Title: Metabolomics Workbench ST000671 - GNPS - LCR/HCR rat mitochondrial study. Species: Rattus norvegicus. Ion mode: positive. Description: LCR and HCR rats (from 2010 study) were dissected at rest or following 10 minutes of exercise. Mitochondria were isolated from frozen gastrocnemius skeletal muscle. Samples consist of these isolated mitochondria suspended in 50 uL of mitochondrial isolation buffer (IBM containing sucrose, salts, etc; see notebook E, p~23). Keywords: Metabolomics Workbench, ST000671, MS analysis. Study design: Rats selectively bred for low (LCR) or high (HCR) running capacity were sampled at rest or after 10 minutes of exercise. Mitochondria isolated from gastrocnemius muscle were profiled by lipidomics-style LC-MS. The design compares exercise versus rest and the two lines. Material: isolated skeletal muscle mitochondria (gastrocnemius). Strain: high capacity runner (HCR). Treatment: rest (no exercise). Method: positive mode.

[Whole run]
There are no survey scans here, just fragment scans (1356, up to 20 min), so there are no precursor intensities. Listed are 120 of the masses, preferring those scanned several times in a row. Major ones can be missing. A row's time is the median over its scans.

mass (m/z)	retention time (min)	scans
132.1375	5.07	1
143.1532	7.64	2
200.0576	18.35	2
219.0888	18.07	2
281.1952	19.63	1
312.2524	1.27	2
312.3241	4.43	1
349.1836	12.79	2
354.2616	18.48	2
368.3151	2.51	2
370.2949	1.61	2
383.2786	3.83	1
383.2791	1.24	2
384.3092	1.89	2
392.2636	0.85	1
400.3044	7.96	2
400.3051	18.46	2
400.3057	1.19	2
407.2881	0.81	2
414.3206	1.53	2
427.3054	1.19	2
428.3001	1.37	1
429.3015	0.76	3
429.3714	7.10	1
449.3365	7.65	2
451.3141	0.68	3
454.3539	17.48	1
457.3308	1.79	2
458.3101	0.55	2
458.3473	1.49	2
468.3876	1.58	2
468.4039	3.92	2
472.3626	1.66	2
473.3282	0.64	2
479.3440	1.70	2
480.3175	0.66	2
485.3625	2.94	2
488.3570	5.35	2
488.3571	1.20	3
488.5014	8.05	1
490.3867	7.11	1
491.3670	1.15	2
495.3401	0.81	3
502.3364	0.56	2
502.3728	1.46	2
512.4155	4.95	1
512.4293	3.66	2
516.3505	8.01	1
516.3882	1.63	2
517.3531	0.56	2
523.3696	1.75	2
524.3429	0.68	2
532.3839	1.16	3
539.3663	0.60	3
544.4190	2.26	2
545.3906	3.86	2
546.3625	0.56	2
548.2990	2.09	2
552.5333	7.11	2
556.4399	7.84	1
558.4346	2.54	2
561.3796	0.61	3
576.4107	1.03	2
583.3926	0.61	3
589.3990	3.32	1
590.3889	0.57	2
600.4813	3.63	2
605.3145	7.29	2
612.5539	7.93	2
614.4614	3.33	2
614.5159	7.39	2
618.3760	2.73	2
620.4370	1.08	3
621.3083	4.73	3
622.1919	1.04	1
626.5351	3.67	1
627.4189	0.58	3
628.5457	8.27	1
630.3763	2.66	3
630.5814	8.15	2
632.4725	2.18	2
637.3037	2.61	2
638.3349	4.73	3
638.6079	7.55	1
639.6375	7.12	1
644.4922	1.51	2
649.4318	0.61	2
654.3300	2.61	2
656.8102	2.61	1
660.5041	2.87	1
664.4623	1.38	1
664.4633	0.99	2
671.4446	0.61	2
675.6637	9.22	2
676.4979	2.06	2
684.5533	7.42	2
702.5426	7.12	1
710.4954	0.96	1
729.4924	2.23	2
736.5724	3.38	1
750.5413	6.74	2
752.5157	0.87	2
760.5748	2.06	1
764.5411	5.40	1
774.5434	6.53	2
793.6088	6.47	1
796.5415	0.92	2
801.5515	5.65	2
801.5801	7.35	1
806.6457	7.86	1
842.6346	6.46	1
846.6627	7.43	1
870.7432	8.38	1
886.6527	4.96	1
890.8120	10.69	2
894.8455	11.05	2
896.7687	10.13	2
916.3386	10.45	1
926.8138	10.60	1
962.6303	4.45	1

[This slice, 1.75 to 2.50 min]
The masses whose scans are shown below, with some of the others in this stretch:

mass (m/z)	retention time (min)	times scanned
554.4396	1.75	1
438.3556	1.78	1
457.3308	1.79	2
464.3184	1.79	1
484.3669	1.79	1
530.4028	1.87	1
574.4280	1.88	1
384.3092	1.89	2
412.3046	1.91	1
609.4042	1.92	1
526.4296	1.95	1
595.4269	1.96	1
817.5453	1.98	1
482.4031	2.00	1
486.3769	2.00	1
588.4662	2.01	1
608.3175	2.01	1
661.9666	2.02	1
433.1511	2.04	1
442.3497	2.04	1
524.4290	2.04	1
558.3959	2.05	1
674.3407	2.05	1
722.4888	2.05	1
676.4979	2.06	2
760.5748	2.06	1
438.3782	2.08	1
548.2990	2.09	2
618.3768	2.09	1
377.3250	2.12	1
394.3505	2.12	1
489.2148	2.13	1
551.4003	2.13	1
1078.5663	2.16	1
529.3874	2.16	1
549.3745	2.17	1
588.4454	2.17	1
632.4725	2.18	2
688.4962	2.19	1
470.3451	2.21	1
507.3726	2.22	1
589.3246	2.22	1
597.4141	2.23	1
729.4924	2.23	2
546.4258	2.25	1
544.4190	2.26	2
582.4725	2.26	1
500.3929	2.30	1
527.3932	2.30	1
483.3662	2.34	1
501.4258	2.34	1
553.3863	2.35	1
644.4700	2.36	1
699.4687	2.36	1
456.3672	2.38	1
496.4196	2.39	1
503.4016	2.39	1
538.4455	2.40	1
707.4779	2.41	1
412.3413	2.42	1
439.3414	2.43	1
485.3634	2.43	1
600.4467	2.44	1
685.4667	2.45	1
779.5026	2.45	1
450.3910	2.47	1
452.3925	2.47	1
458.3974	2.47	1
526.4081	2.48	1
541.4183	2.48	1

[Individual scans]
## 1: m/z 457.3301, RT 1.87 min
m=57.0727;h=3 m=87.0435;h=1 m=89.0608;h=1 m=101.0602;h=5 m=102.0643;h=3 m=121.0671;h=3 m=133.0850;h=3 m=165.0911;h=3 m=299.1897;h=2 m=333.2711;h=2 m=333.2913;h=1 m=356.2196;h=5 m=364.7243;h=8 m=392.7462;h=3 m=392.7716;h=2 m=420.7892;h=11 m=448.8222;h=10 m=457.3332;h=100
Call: Small ions: 101.0602 C5H9O2+, 87.0435 C4H7O2+. No confident formula. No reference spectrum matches.

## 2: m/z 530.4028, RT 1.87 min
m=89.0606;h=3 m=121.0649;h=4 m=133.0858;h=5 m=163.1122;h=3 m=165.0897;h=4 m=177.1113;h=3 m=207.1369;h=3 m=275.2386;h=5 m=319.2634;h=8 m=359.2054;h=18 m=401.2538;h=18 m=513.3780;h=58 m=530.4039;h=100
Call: Likely formula C29H52O7 ([M+NH4]+, ion C29H56NO7+). Estimated probability 0.98. Likely class: Benzene and substituted derivatives.
Peak assignments: 121.0649 C8H9O+ | 163.1122 C11H15O+ | 165.0897 C10H13O2+ | 207.1369 C13H19O2+ | 359.2054 C18H31O7+ | 401.2538 C21H37O7+ | 513.3780 C29H53O7+ | 530.4039 C29H56NO7+ (precursor)

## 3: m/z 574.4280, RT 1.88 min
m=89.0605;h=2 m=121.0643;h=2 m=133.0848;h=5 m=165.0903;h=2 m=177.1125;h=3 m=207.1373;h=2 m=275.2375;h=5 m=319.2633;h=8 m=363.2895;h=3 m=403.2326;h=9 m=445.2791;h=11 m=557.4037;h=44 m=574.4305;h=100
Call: Likely formula C31H56O8 ([M+NH4]+, ion C31H60NO8+). Estimated probability 0.99. Likely class: Benzene and substituted derivatives.
Peak assignments: 121.0643 C8H9O+ | 165.0903 C10H13O2+ | 207.1373 C13H19O2+ | 275.2375 C19H31O+ | 403.2326 C20H35O8+ | 445.2791 C23H41O8+ | 557.4037 C31H57O8+ | 574.4305 C31H60NO8+ (precursor)

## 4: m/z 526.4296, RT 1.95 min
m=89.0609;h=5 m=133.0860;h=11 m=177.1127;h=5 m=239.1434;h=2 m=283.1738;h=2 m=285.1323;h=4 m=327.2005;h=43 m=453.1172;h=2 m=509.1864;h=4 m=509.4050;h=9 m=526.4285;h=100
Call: Likely formula C27H56O8 ([M+NH4]+, ion C27H60NO8+). Estimated probability 0.92. Likely class: Organooxygen compounds.
Peak assignments: 283.1738 C12H27O7+ | 327.2005 C14H31O8+ | 509.4050 C27H57O8+ | 526.4285 C27H60NO8+ (precursor)

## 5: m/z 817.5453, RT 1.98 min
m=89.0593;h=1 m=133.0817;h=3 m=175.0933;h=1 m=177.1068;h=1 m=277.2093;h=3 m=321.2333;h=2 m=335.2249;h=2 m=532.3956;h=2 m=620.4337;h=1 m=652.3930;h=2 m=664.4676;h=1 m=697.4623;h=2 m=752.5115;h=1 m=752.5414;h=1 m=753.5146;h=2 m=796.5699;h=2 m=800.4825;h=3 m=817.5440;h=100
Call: Small ions: 89.0593 C4H9O2+. No confident formula. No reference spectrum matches.

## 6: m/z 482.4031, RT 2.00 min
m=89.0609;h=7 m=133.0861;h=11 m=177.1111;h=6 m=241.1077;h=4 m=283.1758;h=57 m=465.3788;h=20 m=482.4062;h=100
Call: Likely formula C25H52O7 ([M+NH4]+, ion C25H56NO7+). Estimated probability 0.94. Likely class: Organooxygen compounds.
Possible structures for C25H52O7 [M+NH4]+ (probability): CCCCCCCCCCCCCOCCOCCOCCOCCOCCOCCO: 22% | CCCCCCCCCCCC(C)OCCOCCOCCOCCOCCOCCO (in silico): 10% | none of these: 68%
Peak assignments: 283.1758 C12H27O7+ | 465.3788 C25H53O7+ | 482.4062 C25H56NO7+ (precursor)

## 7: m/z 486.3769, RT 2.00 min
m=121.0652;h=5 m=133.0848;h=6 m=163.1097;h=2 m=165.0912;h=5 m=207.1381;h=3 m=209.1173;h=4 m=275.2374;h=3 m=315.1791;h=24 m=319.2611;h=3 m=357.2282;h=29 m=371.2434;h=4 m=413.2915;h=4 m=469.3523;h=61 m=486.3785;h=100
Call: Likely formula C27H48O6 ([M+NH4]+, ion C27H52NO6+). Estimated probability 0.99. Likely class: Benzene and substituted derivatives.
Possible structures for C27H48O6 [M+NH4]+ (probability): CC(C)c1cc(C(C)(C)CC(C)(C)C)ccc1OCCOCCOCCOCCOCCO (in silico): 11% | none of these: 89%
Peak assignments: 121.0652 C8H9O+ | 165.0912 C10H13O2+ | 207.1381 C13H19O2+ | 209.1173 C12H17O3+ | 315.1791 C16H27O6+ | 357.2282 C19H33O6+ | 371.2434 C20H35O6+ | 469.3523 C27H49O6+ | 486.3785 C27H52NO6+ (precursor)

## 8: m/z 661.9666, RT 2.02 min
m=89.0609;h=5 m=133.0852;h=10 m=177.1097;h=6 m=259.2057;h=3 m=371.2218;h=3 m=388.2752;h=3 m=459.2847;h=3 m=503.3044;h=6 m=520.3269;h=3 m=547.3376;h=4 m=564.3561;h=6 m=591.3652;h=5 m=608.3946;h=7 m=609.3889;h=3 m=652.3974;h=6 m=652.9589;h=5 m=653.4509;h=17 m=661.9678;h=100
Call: No confident formula. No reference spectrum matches.

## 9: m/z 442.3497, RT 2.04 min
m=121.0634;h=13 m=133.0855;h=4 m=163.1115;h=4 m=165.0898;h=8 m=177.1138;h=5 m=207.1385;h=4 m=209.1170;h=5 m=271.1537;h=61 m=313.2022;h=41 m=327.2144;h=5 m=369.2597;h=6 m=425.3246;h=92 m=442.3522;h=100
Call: Likely formula C25H44O5 ([M+NH4]+, ion C25H48NO5+). Estimated probability 0.96.
Peak assignments: 163.1115 C11H15O+ | 165.0898 C10H13O2+ | 207.1385 C13H19O2+ | 209.1170 C12H17O3+ | 271.1537 C14H23O5+ | 327.2144 C18H31O5+ | 425.3246 C25H45O5+ | 442.3522 C25H48NO5+ (precursor)

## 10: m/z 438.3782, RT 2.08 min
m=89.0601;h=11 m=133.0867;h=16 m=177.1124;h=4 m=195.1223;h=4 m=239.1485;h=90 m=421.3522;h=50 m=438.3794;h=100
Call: Likely formula C23H48O6 ([M+NH4]+, ion C23H52NO6+). Estimated probability 0.98. Likely class: Organooxygen compounds.
Possible structures for C23H48O6 [M+NH4]+ (probability): 2-[2-[2-[2-(2-tridecoxyethoxy)ethoxy]ethoxy]ethoxy]ethanol, CCCCCCCCCCCCCOCCOCCOCCOCCOCCO: 20% | CCCCCCCCCCCC(C)OCCOCCOCCOCCOCCO (in silico): 8% | CC(C)CC(C)CCCC(C)CCOCCOCCOCCOCCOCCO: 3% | none of these: 69%
Peak assignments: 195.1223 C8H19O5+ | 239.1485 C10H23O6+ | 421.3522 C23H49O6+ | 438.3794 C23H52NO6+ (precursor)

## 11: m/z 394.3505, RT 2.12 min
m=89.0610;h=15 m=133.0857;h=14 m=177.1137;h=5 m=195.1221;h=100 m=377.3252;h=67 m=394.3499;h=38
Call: Likely formula C21H44O5 ([M+NH4]+, ion C21H48NO5+). Estimated probability 0.95. Likely class: Organooxygen compounds.
Possible structures for C21H44O5 [M+NH4]+ (probability): 2-[2-[2-(2-tridecoxyethoxy)ethoxy]ethoxy]ethanol, CCCCCCCCCCCCCOCCOCCOCCOCCO: 26% | 2-[2-[2-[2-(11-methyldodecoxy)ethoxy]ethoxy]ethoxy]ethanol, CC(C)CCCCCCCCCCOCCOCCOCCOCCO: 3% | none of these: 71%
Peak assignments: 195.1221 C8H19O5+ | 377.3252 C21H45O5+ | 394.3499 C21H48NO5+ (precursor)

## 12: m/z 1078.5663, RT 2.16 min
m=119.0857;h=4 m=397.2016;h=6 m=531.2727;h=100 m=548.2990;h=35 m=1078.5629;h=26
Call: Ion formula probably C66H80NO12+. Another ion of the same compound would help confirm this. Some main peaks are unassigned, so the spectrum may be mixed.

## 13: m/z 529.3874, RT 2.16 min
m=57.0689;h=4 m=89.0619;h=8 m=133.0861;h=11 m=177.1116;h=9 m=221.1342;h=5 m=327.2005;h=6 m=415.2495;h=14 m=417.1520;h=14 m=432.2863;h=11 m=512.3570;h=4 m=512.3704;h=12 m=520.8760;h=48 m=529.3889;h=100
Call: Small ions: 133.0861 C6H13O3+, 57.0689 C4H9+. No confident formula. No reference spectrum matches.

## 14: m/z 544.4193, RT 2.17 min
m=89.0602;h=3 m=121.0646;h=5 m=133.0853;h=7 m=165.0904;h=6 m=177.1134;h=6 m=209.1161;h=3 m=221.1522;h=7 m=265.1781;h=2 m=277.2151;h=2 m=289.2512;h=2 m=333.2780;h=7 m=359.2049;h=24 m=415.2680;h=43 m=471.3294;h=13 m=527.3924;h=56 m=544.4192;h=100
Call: Likely formula C30H54O7 ([M+NH4]+, ion C30H58NO7+). Estimated probability 0.94. Likely class: Benzene and substituted derivatives.
Possible structures for C30H54O7 [M+NH4]+ (probability): CC(C)(C)CC(C)(C)c1ccc(OCCOCCOCCOCCOCCOCCO)c(C(C)(C)C)c1 (in silico): 11% | none of these: 89%
Peak assignments: 121.0646 C8H9O+ | 165.0904 C10H13O2+ | 209.1161 C12H17O3+ | 221.1522 C14H21O2+ | 265.1781 C16H25O3+ | 277.2151 C18H29O2+ | 289.2512 C20H33O+ | 359.2049 C18H31O7+ | 415.2680 C22H39O7+ | 471.3294 C26H47O7+ | 527.3924 C30H55O7+ | 544.4192 C30H58NO7+ (precursor)

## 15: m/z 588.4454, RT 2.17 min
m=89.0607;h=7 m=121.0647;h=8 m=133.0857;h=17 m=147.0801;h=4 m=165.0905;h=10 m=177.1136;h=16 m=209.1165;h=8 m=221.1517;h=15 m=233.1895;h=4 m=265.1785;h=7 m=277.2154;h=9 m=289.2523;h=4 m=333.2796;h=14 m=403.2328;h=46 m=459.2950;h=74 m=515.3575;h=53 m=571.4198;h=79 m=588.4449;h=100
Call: Ion formula C32H62NO8+; adduct and structure open. Estimated probability 0.97.
Peak assignments: 121.0647 C8H9O+ | 147.0801 C10H11O+ | 165.0905 C10H13O2+ | 209.1165 C12H17O3+ | 233.1895 C16H25O+ | 265.1785 C16H25O3+ | 277.2154 C18H29O2+ | 289.2523 C20H33O+ | 403.2328 C20H35O8+ | 459.2950 C24H43O8+ | 515.3575 C28H51O8+ | 571.4198 C32H59O8+ | 588.4449 C32H62NO8+ (precursor)

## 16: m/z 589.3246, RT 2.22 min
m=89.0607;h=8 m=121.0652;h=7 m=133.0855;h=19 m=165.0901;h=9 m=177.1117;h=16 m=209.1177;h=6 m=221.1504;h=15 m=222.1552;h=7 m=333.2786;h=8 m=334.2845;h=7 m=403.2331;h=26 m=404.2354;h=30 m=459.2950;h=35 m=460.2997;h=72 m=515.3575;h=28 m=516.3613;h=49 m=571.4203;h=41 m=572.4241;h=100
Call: Ion formula probably C35H45N2O6+. Another ion of the same compound would help confirm this.

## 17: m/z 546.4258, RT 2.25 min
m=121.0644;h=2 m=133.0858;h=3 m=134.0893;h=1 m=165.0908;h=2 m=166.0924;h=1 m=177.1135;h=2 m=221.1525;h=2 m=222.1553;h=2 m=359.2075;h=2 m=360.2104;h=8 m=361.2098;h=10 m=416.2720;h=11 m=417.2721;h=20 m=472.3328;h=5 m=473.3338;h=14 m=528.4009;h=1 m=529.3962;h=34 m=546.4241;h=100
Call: Tentative formulas, best first: C32H56N3O4+ 0.86. Under C32H56N3O4+: fragments: 529.3962 C32H53N2O4+, 473.3338 C28H45N2O4+, 417.2721 C24H37N2O4+, 361.2098 C20H29N2O4+, 221.1525 C14H21O2+, 165.0908 C10H13O2+, 121.0644 C8H9O+. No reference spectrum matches.

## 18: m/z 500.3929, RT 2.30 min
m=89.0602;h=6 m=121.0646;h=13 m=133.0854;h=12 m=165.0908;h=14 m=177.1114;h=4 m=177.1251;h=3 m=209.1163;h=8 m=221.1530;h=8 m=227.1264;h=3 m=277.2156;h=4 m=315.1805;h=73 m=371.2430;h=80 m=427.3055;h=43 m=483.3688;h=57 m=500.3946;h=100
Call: Likely formula C28H50O6 ([M+NH4]+, ion C28H54NO6+). Estimated probability 1.00.
Peak assignments: 121.0646 C8H9O+ | 165.0908 C10H13O2+ | 209.1163 C12H17O3+ | 221.1530 C14H21O2+ | 227.1264 C12H19O4+ | 315.1805 C16H27O6+ | 371.2430 C20H35O6+ | 427.3055 C24H43O6+ | 483.3688 C28H51O6+ | 500.3946 C28H54NO6+ (precursor)

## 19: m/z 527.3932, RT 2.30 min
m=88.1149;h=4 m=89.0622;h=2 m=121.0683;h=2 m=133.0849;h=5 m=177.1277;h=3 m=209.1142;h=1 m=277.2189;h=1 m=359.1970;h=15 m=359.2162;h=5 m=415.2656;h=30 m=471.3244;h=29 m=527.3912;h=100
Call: Appears at about the same time as scan 14, and together they fit one molecule, C30H54O7, as [M+NH4]+ there and [M+H]+ here. That would make the ion C30H55O7+.

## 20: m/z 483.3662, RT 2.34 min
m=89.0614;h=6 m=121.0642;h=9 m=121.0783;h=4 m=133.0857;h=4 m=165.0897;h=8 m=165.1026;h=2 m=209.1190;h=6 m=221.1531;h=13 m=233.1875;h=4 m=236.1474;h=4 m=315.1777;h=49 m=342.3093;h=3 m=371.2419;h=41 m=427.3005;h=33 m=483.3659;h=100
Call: Comes out with scan 18, and together they fit one molecule, C28H50O6, as [M+NH4]+ there and [M+H]+ here. So this ion is probably C28H51O6+.
Peak assignments: 121.0642 C8H9O+ | 165.0897 C10H13O2+ | 221.1531 C14H21O2+ | 315.1777 C16H27O6+ | 371.2419 C20H35O6+ | 483.3659 C28H51O6+ (precursor)

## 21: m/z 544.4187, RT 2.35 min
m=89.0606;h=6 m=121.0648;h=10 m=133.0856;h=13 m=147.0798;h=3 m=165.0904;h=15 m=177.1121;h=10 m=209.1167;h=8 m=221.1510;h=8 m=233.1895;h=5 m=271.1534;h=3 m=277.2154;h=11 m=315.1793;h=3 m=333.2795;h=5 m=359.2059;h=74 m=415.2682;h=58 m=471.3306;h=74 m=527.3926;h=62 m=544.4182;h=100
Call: Likely formula C30H54O7 ([M+NH4]+, ion C30H58NO7+). Estimated probability 0.94.
Possible structures for C30H54O7 [M+NH4]+ (probability): CC(C)(C)CC(C)(C)c1ccc(OCCOCCOCCOCCOCCOCCO)c(C(C)(C)C)c1 (in silico): 11% | none of these: 89%
Peak assignments: 121.0648 C8H9O+ | 147.0798 C10H11O+ | 165.0904 C10H13O2+ | 209.1167 C12H17O3+ | 233.1895 C16H25O+ | 271.1534 C14H23O5+ | 277.2154 C18H29O2+ | 315.1793 C16H27O6+ | 359.2059 C18H31O7+ | 415.2682 C22H39O7+ | 471.3306 C26H47O7+ | 527.3926 C30H55O7+ | 544.4182 C30H58NO7+ (precursor)

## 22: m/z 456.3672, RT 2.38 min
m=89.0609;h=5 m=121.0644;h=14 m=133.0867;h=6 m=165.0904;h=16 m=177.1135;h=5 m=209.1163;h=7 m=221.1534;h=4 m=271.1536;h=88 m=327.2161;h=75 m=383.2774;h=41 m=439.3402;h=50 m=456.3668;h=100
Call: Likely formula C26H46O5 ([M+NH4]+, ion C26H50NO5+). Estimated probability 0.98. Likely class: Benzene and substituted derivatives.
Peak assignments: 121.0644 C8H9O+ | 165.0904 C10H13O2+ | 209.1163 C12H17O3+ | 221.1534 C14H21O2+ | 271.1536 C14H23O5+ | 327.2161 C18H31O5+ | 383.2774 C22H39O5+ | 439.3402 C26H47O5+ | 456.3668 C26H50NO5+ (precursor)

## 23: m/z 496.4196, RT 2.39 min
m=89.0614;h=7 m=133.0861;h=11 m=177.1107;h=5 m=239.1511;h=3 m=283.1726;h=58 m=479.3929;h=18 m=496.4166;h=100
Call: Ion formula probably C26H58NO7+. The call may need more than this one scan.

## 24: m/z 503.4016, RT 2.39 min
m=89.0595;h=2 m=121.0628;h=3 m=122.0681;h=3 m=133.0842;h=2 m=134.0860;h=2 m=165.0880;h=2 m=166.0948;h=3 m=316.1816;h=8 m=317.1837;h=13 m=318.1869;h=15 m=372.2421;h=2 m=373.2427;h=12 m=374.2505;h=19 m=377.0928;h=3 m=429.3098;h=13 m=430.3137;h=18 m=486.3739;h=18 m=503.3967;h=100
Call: Losses from the precursor: NH3 to 486.3739. Small ions: 89.0595 C4H9O2+. No confident formula. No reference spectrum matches.

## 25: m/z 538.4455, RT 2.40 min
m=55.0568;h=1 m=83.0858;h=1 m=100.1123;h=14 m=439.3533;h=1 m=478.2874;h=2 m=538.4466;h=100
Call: Small ions: 100.1123 C6H14N+, 83.0858 C6H11+. Tentative formulas, best first: C32H60NO5+ 0.59. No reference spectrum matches.

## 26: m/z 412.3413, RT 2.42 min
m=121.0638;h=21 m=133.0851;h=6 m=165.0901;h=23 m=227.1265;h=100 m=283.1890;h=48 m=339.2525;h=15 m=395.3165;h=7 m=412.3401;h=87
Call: Ion formula C24H46NO4+; adduct and structure open. Estimated probability 1.00.
Peak assignments: 121.0638 C8H9O+ | 165.0901 C10H13O2+ | 227.1265 C12H19O4+ | 283.1890 C16H27O4+ | 339.2525 C20H35O4+ | 395.3165 C24H43O4+ | 412.3401 C24H46NO4+ (precursor)

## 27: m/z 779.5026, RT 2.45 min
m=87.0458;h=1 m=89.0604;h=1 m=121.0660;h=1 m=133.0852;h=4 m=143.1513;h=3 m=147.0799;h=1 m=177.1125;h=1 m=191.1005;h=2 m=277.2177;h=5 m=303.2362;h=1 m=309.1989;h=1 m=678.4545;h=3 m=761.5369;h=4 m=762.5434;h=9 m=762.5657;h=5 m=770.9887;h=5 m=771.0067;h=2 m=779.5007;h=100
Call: Small ions: 89.0604 C4H9O2+. No confident formula. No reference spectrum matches.

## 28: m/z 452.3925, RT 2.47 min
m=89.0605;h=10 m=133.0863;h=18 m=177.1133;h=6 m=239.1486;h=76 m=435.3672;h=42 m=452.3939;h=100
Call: Likely formula C24H50O6 ([M+NH4]+, ion C24H54NO6+). Estimated probability 0.98. Likely class: Organooxygen compounds.
Possible structures for C24H50O6 [M+NH4]+ (probability): CCCCCCCCCCCCCCOCCOCCOCCOCCOCCO: 43% | CCCCCCCCCCCCC(C)OCCOCCOCCOCCOCCO (in silico): 5% | none of these: 52%
Peak assignments: 239.1486 C10H23O6+ | 435.3672 C24H51O6+ | 452.3939 C24H54NO6+ (precursor)

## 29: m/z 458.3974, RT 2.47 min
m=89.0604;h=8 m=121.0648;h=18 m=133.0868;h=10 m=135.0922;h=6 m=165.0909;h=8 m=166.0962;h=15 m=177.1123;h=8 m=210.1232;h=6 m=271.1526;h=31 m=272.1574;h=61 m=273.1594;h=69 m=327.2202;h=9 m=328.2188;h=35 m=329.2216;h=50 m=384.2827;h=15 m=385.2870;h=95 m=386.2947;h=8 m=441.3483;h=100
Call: Small ions: 166.0962 C8H12N3O+, 121.0648 C8H9O+. No confident formula. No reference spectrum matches.

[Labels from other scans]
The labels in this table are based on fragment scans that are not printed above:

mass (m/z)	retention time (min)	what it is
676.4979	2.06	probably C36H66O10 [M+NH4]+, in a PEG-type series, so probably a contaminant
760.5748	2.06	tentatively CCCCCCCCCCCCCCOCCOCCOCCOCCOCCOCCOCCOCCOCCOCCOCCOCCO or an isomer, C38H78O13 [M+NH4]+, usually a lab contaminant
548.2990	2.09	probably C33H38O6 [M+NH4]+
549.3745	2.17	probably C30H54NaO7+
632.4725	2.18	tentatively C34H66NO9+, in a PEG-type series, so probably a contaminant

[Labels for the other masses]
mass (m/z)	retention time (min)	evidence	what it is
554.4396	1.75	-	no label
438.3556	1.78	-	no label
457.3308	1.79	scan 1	no label
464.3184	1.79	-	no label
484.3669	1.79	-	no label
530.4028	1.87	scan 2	probably C29H52O7 [M+NH4]+
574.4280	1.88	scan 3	probably C31H56O8 [M+NH4]+
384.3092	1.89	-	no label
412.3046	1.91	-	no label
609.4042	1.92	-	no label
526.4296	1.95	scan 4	probably C27H56O8 [M+NH4]+, in a PEG-type series, so probably a contaminant
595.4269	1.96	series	likely a PEG-type polymer or detergent, in a series 44.026 Da apart in neutral mass
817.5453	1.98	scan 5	no label
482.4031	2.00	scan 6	probably C25H52O7 [M+NH4]+, in a PEG-type series, so probably a contaminant
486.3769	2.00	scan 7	probably C27H48O6 [M+NH4]+
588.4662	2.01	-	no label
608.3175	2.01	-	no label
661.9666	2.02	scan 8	no label
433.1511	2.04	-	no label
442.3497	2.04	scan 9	probably C25H44O5 [M+NH4]+
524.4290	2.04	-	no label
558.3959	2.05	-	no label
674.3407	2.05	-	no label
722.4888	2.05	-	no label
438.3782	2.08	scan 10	probably C23H48O6 [M+NH4]+, in a PEG-type series, so probably a contaminant
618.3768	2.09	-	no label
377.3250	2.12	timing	probably [M+H]+ of the molecule that gives 394.3505 (C21H44O5), in a PEG-type series, so probably a contaminant
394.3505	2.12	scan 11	probably C21H44O5 [M+NH4]+, in a PEG-type series, so probably a contaminant
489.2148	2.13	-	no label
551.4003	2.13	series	likely a PEG-type polymer or detergent, in a series 44.026 Da apart in neutral mass
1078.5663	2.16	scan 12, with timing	probably [2M+NH4]+ of the molecule that gives 548.2990 (C33H38O6)
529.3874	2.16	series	likely a PEG-type polymer or detergent, in a series 44.026 Da apart in neutral mass
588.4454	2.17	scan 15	C32H62NO8+, in a PEG-type series, so probably a contaminant
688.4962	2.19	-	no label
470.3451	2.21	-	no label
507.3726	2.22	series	likely a PEG-type polymer or detergent, in a series 44.026 Da apart in neutral mass
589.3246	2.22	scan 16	tentatively C35H45N2O6+
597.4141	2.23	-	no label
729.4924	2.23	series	likely a PEG-type polymer or detergent, in a series 44.026 Da apart in neutral mass
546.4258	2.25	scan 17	no label
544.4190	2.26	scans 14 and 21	probably C30H54O7 [M+NH4]+, in a PEG-type series, so probably a contaminant
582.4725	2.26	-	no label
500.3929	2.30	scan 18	probably C28H50O6 [M+NH4]+, in a PEG-type series, so probably a contaminant
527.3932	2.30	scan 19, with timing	probably [M+H]+ of the molecule that gives 544.4190 (C30H54O7), in a PEG-type series, so probably a contaminant
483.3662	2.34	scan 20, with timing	probably [M+H]+ of the molecule that gives 500.3929 (C28H50O6), in a PEG-type series, so probably a contaminant
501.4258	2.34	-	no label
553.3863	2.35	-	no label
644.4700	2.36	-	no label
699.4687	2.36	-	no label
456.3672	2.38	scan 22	probably C26H46O5 [M+NH4]+, in a PEG-type series, so probably a contaminant
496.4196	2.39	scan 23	tentatively C26H58NO7+
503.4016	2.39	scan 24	no label
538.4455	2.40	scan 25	no label
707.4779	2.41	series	likely a PEG-type polymer or detergent, in a series 44.026 Da apart in neutral mass
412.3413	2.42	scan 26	C24H46NO4+, in a PEG-type series, so probably a contaminant
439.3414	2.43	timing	probably [M+H]+ of the molecule that gives 456.3672 (C26H46O5), in a PEG-type series, so probably a contaminant
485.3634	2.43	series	likely a PEG-type polymer or detergent, in a series 44.026 Da apart in neutral mass
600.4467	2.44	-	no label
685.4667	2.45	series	likely a PEG-type polymer or detergent, in a series 44.026 Da apart in neutral mass
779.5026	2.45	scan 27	no label
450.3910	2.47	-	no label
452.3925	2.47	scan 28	probably C24H50O6 [M+NH4]+
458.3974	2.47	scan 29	no label
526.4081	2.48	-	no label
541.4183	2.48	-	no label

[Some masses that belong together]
- At 2.09 min, 2 masses probably come from one molecule, C33H38O6: 548.2990 [M+NH4]+ and 1078.5663 [2M+NH4]+.
- At 2.12 min, 2 masses probably come from one molecule, C21H44O5, in a PEG-type series, so probably a contaminant: 394.3505 [M+NH4]+ and 377.3250 [M+H]+.
- At 2.26 min, 2 masses probably come from one molecule, C30H54O7, in a PEG-type series, so probably a contaminant: 544.4190 [M+NH4]+ and 527.3932 [M+H]+.
- At 2.30 min, 2 masses probably come from one molecule, C28H50O6, in a PEG-type series, so probably a contaminant: 500.3929 [M+NH4]+ and 483.3662 [M+H]+.
- At 2.38 min, 2 masses probably come from one molecule, C26H46O5, in a PEG-type series, so probably a contaminant: 456.3672 [M+NH4]+ and 439.3414 [M+H]+.